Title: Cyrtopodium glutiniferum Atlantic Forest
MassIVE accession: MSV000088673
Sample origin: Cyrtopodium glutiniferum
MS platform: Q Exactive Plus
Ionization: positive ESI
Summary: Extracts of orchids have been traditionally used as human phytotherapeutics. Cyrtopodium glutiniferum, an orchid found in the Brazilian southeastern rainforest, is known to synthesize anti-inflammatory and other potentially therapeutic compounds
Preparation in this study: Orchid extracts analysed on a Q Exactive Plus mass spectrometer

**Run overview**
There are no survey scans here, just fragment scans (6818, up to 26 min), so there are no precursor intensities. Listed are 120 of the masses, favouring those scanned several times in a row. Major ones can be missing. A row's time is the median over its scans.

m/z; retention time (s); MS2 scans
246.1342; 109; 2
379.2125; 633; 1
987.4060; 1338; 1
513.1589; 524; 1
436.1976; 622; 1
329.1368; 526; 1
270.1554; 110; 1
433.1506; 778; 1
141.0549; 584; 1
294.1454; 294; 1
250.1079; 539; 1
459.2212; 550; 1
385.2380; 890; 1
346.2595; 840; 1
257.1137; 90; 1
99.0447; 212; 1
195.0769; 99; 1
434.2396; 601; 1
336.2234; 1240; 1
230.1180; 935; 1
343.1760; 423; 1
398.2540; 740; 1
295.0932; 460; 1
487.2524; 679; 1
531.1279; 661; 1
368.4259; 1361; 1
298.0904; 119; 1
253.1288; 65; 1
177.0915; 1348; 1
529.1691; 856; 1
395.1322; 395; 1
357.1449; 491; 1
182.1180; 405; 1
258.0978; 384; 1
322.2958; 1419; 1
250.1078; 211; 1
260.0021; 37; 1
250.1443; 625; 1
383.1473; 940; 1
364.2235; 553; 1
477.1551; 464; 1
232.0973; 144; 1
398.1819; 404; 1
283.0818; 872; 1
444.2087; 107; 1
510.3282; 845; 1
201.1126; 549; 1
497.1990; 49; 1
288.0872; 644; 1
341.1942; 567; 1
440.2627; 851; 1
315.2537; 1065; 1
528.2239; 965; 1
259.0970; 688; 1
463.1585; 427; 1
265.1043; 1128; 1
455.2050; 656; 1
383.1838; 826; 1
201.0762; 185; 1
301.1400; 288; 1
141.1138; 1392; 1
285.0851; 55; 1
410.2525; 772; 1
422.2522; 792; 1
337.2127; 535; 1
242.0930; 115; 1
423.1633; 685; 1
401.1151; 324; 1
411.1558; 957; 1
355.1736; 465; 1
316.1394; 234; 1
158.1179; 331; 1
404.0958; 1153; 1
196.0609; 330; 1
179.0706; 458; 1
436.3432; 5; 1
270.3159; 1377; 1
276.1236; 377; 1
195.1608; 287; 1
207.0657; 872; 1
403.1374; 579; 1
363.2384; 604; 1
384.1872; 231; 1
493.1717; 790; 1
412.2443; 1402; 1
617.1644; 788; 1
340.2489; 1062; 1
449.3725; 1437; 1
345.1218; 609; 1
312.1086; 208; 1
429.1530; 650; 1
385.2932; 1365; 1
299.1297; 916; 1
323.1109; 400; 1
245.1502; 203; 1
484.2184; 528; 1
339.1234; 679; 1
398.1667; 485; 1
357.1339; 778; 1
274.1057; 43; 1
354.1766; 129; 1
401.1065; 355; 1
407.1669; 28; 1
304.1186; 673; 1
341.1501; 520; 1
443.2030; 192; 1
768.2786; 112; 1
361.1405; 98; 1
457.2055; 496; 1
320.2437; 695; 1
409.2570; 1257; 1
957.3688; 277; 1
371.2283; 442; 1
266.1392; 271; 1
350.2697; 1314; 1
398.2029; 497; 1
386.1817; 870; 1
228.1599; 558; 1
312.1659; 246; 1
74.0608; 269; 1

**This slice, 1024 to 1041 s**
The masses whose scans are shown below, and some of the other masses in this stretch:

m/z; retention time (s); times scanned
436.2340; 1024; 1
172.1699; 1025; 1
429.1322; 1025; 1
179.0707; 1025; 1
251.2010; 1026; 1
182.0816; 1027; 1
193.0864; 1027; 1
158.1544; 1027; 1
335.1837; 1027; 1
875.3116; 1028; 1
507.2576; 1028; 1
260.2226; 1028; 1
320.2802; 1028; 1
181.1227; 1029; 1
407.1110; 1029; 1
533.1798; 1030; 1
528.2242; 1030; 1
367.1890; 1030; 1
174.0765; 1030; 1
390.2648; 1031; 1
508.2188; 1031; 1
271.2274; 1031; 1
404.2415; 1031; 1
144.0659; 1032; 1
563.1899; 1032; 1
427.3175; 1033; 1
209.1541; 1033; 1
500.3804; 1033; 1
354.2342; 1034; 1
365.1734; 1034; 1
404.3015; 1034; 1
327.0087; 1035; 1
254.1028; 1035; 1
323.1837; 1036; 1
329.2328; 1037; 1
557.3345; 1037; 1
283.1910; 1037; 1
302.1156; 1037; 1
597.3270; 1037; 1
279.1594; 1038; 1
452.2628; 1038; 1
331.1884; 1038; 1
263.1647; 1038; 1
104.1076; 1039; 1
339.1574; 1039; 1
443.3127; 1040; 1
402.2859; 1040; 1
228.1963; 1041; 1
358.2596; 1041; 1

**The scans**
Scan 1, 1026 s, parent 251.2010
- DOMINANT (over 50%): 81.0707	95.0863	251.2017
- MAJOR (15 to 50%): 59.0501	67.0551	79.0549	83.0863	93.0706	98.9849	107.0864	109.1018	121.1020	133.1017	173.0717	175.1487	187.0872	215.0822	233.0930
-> Composition C16H27O2+; not identified further. Estimated probability 1.00.
Annotated peaks: 59.0501 C3H7O+; 67.0551 C5H7+; 79.0549 C6H7+; 81.0707 C6H9+; 83.0863 C6H11+; 93.0706 C7H9+; 95.0863 C7H11+; 107.0864 C8H11+; 109.1018 C8H13+; 121.1020 C9H13+; 133.1017 C10H13+; 175.1487 C13H19+ (loss of C3H8O2); 251.2017 precursor

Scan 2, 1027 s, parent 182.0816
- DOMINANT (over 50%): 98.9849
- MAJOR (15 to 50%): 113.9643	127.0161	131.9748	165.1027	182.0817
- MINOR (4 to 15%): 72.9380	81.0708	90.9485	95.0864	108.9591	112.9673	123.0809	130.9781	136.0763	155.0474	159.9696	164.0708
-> Best ion formula, uncertain: C9H12NO3+. This spectrum alone may not be enough to confirm it. Some main peaks are unassigned, so the spectrum may be mixed.

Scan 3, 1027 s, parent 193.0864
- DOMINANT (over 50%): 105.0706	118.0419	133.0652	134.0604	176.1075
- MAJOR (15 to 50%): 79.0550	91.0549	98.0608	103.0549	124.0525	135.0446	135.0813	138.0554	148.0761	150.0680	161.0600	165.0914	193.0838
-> Ion C11H13O3+, likely [M+H]+ of C11H12O3; structure open. Estimated probability 0.74.
Annotated peaks: 79.0550 C6H7+; 91.0549 C7H7+; 103.0549 C8H7+ (loss of C3H6O3); 105.0706 C8H9+ (loss of C3H4O3); 118.0419 C8H6O+•; 124.0525 C7H8O2+•; 133.0652 C9H9O+ (loss of C2H4O2); 135.0446 C8H7O2+ (loss of C3H6O); 135.0813 C9H11O+ (loss of C2H2O2); 150.0680 C9H10O2+•; 161.0600 C10H9O2+ (loss of CH4O); 165.0914 C10H13O2+ (loss of CO)

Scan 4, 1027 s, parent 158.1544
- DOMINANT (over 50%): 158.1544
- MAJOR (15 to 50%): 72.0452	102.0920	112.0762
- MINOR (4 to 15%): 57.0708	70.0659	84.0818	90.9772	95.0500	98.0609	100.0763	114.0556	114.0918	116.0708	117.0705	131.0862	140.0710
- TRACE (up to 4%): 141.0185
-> Ion C9H20NO+, likely [M+H]+ of C9H19NO; structure open. Estimated probability 0.78.
Annotated peaks: 57.0708 C4H9+; 70.0659 C4H8N+ (loss of C5H12O); 72.0452 C3H6NO+ (loss of C6H14); 84.0818 C5H10N+ (loss of C4H10O); 100.0763 C5H10NO+ (loss of C4H10); 102.0920 C5H12NO+ (loss of C4H8); 114.0918 C6H12NO+ (loss of C3H8); 158.1544 precursor

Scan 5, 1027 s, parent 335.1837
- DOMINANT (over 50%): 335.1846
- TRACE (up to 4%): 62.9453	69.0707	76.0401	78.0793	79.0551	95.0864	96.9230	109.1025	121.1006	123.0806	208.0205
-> Composition C17H28NaO5+; not identified further. Another ion of the same compound would help confirm this.

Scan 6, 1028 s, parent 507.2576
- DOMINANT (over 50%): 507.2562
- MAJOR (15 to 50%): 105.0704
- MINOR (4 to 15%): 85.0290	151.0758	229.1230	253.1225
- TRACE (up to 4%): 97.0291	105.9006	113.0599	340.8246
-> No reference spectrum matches. No formula scored well. By mass alone: 113.0599 C6H9O2+, 105.0704 C8H9+, 97.0291 C5H5O2+, 85.0290 C4H5O2+.

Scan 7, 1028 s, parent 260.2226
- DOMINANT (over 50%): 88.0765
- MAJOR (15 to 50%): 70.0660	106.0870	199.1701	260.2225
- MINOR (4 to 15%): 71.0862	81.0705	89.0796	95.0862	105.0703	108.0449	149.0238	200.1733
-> Ion C14H30NO3+, likely [M+H]+ of C14H29NO3; structure open. Estimated probability 0.98. Likely class: Fatty Acyls.
Annotated peaks: 70.0660 C4H8N+; 71.0862 C5H11+; 81.0705 C6H9+; 88.0765 C4H10NO+; 95.0862 C7H11+; 105.0703 C8H9+; 106.0870 C4H12NO2+; 199.1701 C12H23O2+ (loss of C2H7NO); 260.2225 precursor

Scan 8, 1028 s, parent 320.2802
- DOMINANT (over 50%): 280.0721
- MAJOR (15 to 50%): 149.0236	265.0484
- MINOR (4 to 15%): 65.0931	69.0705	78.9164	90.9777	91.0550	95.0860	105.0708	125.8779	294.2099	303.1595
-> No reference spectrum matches. No formula scored well. By mass alone: 105.0708 C8H9+, 95.0860 C7H11+, 91.0550 C7H7+, 69.0705 C5H9+.

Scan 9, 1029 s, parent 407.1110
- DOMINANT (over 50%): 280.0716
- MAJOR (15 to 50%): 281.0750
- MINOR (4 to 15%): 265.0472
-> Best ion formula, uncertain: C21H20NaO7+. Estimated probability 0.61.
Annotated peaks: 280.0716 C15H13NaO4+•

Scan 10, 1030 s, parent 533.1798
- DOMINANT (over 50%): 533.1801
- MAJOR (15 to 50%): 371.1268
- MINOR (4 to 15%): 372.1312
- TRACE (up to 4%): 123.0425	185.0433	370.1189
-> Best ion formula, uncertain: C28H30NaO9+. Estimated probability 0.68.
Annotated peaks: 123.0425 C5H8NaO2+; 185.0433 C6H10NaO5+; 371.1268 C22H20NaO4+; 533.1801 precursor

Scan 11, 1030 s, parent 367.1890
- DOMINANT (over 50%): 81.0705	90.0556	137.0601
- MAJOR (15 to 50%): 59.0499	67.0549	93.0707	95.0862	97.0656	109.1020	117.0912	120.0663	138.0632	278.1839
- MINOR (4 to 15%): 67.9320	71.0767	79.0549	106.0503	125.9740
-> Best ion formula, uncertain: C21H28NaO4+. Estimated probability 0.51.
Annotated peaks: 59.0499 C3H7O+; 67.0549 C5H7+; 79.0549 C6H7+; 81.0705 C6H9+; 93.0707 C7H9+; 95.0862 C7H11+; 97.0656 C6H9O+; 109.1020 C8H13+; 117.0912 C6H13O2+; 137.0601 C8H9O2+

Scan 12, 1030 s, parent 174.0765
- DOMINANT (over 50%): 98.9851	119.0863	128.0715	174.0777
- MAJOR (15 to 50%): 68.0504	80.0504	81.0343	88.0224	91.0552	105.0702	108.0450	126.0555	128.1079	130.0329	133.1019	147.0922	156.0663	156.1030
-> Best ion formula, uncertain: C7H12NO4+.

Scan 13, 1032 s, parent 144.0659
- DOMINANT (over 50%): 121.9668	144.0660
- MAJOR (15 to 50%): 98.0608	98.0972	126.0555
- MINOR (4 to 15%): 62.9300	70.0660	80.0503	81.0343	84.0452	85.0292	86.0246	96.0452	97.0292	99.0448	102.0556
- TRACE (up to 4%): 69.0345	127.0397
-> Composition C6H10NO3+; not identified further. Possibly formed in the source. Estimated probability 1.00.
Annotated peaks: 69.0345 C4H5O+ (loss of C2H5NO2); 70.0660 C4H8N+ (loss of C2H2O3); 80.0503 C5H6N+ (loss of CH2O2 + H2O); 81.0343 C5H5O+ (loss of CH5NO2); 84.0452 C4H6NO+ (loss of C2H4O2); 85.0292 C4H5O2+ (loss of C2H5NO); 86.0246 C3H4NO2+ (loss of C3H6O); 96.0452 C5H6NO+ (loss of CH4O2); 97.0292 C5H5O2+ (loss of CH5NO); 98.0608 C5H8NO+ (loss of CH2O2); 99.0448 C5H7O2+ (loss of CH3NO); 102.0556 C4H8NO2+ (loss of C2H2O); 126.0555 C6H8NO2+ (loss of H2O); 127.0397 C6H7O3+ (loss of NH3); 144.0660 precursor

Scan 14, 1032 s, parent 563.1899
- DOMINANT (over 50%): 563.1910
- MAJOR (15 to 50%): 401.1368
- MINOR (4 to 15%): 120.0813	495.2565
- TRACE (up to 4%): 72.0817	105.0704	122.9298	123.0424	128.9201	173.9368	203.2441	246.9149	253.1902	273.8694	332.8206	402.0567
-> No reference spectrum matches. No formula scored well. By mass alone: 120.0813 C8H10N+, 105.0704 C8H9+. Possible markers: 120.0813 (phenylalanine immonium).

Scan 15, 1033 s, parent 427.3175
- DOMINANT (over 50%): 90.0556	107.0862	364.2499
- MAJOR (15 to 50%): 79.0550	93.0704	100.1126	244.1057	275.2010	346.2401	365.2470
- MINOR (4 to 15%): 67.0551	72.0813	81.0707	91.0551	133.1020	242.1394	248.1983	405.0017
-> Best ion formula, uncertain: C23H43N2O5+. Estimated probability 0.64.
Annotated peaks: 67.0551 C5H7+; 72.0813 C4H10N+; 79.0550 C6H7+; 81.0707 C6H9+; 90.0556 C3H8NO2+; 91.0551 C7H7+; 93.0704 C7H9+; 100.1126 C6H14N+; 107.0862 C8H11+; 133.1020 C10H13+; 242.1394 C12H20NO4+; 346.2401 C21H32NO3+; 364.2499 C21H34NO4+

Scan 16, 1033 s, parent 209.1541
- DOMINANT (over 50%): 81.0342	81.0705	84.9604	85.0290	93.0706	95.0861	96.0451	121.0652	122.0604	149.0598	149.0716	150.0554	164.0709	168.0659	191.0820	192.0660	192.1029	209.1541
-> Best ion formula, uncertain: C13H21O2+. Possibly formed in the source. Some main peaks are unassigned, so the spectrum may be mixed.

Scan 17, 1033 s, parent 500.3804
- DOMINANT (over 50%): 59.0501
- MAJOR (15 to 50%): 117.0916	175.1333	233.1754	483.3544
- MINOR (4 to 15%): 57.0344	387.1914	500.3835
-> Likely PPG (8), CC(O)COC(C)COC(C)COC(C)COC(C)COC(C)COC(C)COC(C)CO (C24H50O9, [M+NH4]+). Estimated probability 0.70. Likely class: Organooxygen compounds.
Possible structures for C24H50O9 [M+NH4]+ (probability): PPG (8), CC(O)COC(C)COC(C)COC(C)COC(C)COC(C)COC(C)COC(C)CO 0.70; CC(O)COC(C)COC(C)COC(C)COCC(C)OCC(C)OCC(C)OCC(C)O 0.06; something else 0.24
Annotated peaks: 57.0344 C3H5O+; 59.0501 C3H7O+; 117.0916 C6H13O2+; 175.1333 C9H19O3+; 233.1754 C12H25O4+; 483.3544 C24H51O9+ (loss of NH3); 500.3835 precursor

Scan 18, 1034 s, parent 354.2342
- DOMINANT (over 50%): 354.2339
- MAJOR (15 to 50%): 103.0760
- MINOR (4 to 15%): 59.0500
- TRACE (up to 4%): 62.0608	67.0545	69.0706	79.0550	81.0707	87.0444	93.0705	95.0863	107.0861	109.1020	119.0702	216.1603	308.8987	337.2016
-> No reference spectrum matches. No formula scored well. By mass alone: 109.1020 C8H13+, 107.0861 C8H11+, 103.0760 C5H11O2+, 95.0863 C7H11+, 93.0705 C7H9+, 87.0444 C4H7O2+, 81.0707 C6H9+, 69.0706 C5H9+.

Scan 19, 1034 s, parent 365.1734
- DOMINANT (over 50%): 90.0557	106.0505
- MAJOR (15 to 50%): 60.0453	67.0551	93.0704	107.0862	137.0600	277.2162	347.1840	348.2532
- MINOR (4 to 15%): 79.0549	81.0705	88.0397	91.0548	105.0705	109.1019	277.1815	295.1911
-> Composition C18H30KO5+; not identified further. Another ion of the same compound would help confirm this.

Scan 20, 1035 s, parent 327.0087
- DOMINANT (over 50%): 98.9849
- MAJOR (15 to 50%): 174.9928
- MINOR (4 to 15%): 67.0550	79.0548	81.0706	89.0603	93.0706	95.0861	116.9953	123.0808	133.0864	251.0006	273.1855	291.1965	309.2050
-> Ion C9H19Cl3O4P+, likely [M+H]+ of C9H18Cl3O4P; structure open.

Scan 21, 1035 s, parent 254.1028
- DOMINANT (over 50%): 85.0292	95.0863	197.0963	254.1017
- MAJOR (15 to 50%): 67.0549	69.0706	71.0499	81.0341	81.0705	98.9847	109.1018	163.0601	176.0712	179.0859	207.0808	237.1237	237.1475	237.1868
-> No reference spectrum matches. No formula scored well. By mass alone: 109.1018 C8H13+, 95.0863 C7H11+, 85.0292 C4H5O2+, 81.0705 C6H9+, 81.0341 C5H5O+, 71.0499 C4H7O+, 69.0706 C5H9+, 67.0549 C5H7+.

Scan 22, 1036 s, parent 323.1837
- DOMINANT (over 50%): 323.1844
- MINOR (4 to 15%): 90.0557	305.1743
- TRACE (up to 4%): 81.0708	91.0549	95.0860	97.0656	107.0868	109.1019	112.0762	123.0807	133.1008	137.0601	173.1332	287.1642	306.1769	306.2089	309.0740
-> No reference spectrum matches. No formula scored well. Mass differences fit H2O to 305.1743, 2 H2O to 287.1642. By mass alone: 173.1332 C13H17+, 123.0807 C8H11O+, 112.0762 C6H10NO+, 109.1019 C8H13+, 97.0656 C6H9O+, 95.0860 C7H11+, 91.0549 C7H7+, 90.0557 C3H8NO2+, 81.0708 C6H9+. Possible markers: 91.0549 (benzyl or tropylium).

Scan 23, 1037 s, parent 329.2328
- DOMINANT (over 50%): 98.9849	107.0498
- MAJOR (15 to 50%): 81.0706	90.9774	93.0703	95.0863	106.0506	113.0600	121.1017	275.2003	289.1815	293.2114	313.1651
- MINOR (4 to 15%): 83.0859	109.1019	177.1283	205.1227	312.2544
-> Ion C18H33O5+, likely [M+H]+ of C18H32O5; structure open.

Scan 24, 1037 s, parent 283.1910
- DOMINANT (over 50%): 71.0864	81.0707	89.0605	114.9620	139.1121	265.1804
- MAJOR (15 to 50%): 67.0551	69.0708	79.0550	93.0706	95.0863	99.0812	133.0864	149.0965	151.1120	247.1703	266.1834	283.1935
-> Ion C16H27O4+, likely [M+H]+ of C16H26O4; structure open. Estimated probability 0.84.
Annotated peaks: 67.0551 C5H7+; 69.0708 C5H9+; 71.0864 C5H11+; 79.0550 C6H7+; 81.0707 C6H9+; 93.0706 C7H9+; 95.0863 C7H11+; 99.0812 C6H11O+; 139.1121 C9H15O+; 149.0965 C10H13O+; 151.1120 C10H15O+; 247.1703 C16H23O2+ (loss of 2 H2O); 265.1804 C16H25O3+ (loss of H2O); 283.1935 precursor

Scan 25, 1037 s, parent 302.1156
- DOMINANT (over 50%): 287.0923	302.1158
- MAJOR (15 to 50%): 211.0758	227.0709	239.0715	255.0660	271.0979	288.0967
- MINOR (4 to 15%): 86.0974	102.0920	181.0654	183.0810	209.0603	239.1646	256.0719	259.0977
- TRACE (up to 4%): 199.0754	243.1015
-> Likely metal adduct ion. Estimated probability 0.55.

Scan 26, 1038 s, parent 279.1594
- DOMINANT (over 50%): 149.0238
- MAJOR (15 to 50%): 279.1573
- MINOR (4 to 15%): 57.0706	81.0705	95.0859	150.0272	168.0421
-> Ion C16H23O4+, likely [M+H]+ of C16H22O4; structure open. Estimated probability 0.97. Likely class: Benzene and substituted derivatives.
Annotated peaks: 57.0706 C4H9+; 81.0705 C6H9+; 95.0859 C7H11+; 149.0238 C8H5O3+; 279.1573 precursor

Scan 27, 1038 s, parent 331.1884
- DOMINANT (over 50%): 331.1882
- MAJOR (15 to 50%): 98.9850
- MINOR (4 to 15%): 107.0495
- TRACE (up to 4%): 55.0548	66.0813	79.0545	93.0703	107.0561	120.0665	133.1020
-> Ion C18H28NaO4+, likely [M+Na]+ of C18H28O4; structure open. This scan alone may not settle the call. Estimated probability 0.77.
Annotated peaks: 55.0548 C4H7+; 79.0545 C6H7+; 93.0703 C7H9+; 107.0495 C7H7O+; 133.1020 C10H13+; 331.1882 precursor

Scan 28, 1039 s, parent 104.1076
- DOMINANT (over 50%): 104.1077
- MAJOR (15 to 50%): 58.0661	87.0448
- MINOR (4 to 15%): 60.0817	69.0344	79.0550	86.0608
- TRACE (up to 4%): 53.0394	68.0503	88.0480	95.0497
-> Composition C5H14NO+; not identified further.

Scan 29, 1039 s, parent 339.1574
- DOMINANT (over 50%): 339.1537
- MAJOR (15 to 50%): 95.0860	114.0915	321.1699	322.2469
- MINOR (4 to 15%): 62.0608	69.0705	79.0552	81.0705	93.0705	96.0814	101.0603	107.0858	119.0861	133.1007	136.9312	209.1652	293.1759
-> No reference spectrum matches. No formula scored well. By mass alone: 119.0861 C9H11+, 114.0915 C6H12NO+, 107.0858 C8H11+, 101.0603 C5H9O2+, 96.0814 C6H10N+, 95.0860 C7H11+, 93.0705 C7H9+, 81.0705 C6H9+, 69.0705 C5H9+, 62.0608 C2H8NO+.

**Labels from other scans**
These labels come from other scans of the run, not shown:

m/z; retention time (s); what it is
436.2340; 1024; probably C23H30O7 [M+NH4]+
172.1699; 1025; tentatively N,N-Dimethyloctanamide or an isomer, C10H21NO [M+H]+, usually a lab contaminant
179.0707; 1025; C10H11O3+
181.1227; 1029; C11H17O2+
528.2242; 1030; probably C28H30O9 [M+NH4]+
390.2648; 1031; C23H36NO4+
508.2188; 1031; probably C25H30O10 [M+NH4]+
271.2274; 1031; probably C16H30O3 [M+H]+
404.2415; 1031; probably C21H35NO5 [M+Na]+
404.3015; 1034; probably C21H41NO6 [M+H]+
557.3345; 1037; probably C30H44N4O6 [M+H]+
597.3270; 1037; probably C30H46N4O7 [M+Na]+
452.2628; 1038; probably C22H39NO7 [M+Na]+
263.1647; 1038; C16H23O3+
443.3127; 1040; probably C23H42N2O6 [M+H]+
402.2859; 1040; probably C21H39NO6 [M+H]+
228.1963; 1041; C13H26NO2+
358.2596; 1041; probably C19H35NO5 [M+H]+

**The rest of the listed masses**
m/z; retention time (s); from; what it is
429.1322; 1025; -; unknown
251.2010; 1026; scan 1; C16H27O2+
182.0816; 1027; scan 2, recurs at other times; tentatively C9H12NO3+ (the spectrum may be mixed) (perhaps background, or a peak's tail)
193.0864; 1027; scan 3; probably C11H12O3 [M+H]+
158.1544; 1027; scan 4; probably C9H19NO [M+H]+
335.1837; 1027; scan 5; probably C17H28NaO5+
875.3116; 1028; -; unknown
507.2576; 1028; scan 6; unknown
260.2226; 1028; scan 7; probably C14H29NO3 [M+H]+
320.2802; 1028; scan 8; unknown
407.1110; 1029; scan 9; tentatively C21H20NaO7+
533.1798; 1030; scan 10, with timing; probably [M+Na]+ of the molecule that gives 528.2242 (C28H30O9)
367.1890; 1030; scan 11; tentatively C21H28NaO4+
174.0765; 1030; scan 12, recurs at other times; tentatively C7H12NO4+ (perhaps background, or a peak's tail)
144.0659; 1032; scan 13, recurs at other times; C6H10NO3+ (perhaps background, or a peak's tail)
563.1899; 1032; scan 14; unknown
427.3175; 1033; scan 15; tentatively C23H43N2O5+
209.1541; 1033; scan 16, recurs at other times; tentatively C13H21O2+ (the spectrum may be mixed) (perhaps background, or a peak's tail)
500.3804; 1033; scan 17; likely PPG (8), C24H50O9 [M+NH4]+, usually a lab contaminant
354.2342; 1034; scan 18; unknown
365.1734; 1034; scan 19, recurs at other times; probably C18H30KO5+ (perhaps background, or a peak's tail)
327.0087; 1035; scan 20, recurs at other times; probably C9H18Cl3O4P [M+H]+ (perhaps background, or a peak's tail)
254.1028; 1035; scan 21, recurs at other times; unknown (perhaps background, or a peak's tail)
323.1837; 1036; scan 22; unknown
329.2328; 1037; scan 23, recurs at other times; probably C18H32O5 [M+H]+ (perhaps background, or a peak's tail)
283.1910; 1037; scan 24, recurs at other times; probably C16H26O4 [M+H]+ (perhaps background, or a peak's tail)
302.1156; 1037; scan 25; probably a metal adduct ion
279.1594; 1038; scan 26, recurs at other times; probably C16H22O4 [M+H]+ (perhaps background, or a peak's tail)
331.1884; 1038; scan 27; probably C18H28O4 [M+Na]+
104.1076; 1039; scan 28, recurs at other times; probably C5H14NO+ (perhaps background, or a peak's tail)
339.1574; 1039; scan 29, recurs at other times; unknown (perhaps background, or a peak's tail)

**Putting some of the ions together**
- At 1030 s, 2 masses probably come from one molecule, C28H30O9: 528.2242 [M+NH4]+ and 533.1798 [M+Na]+.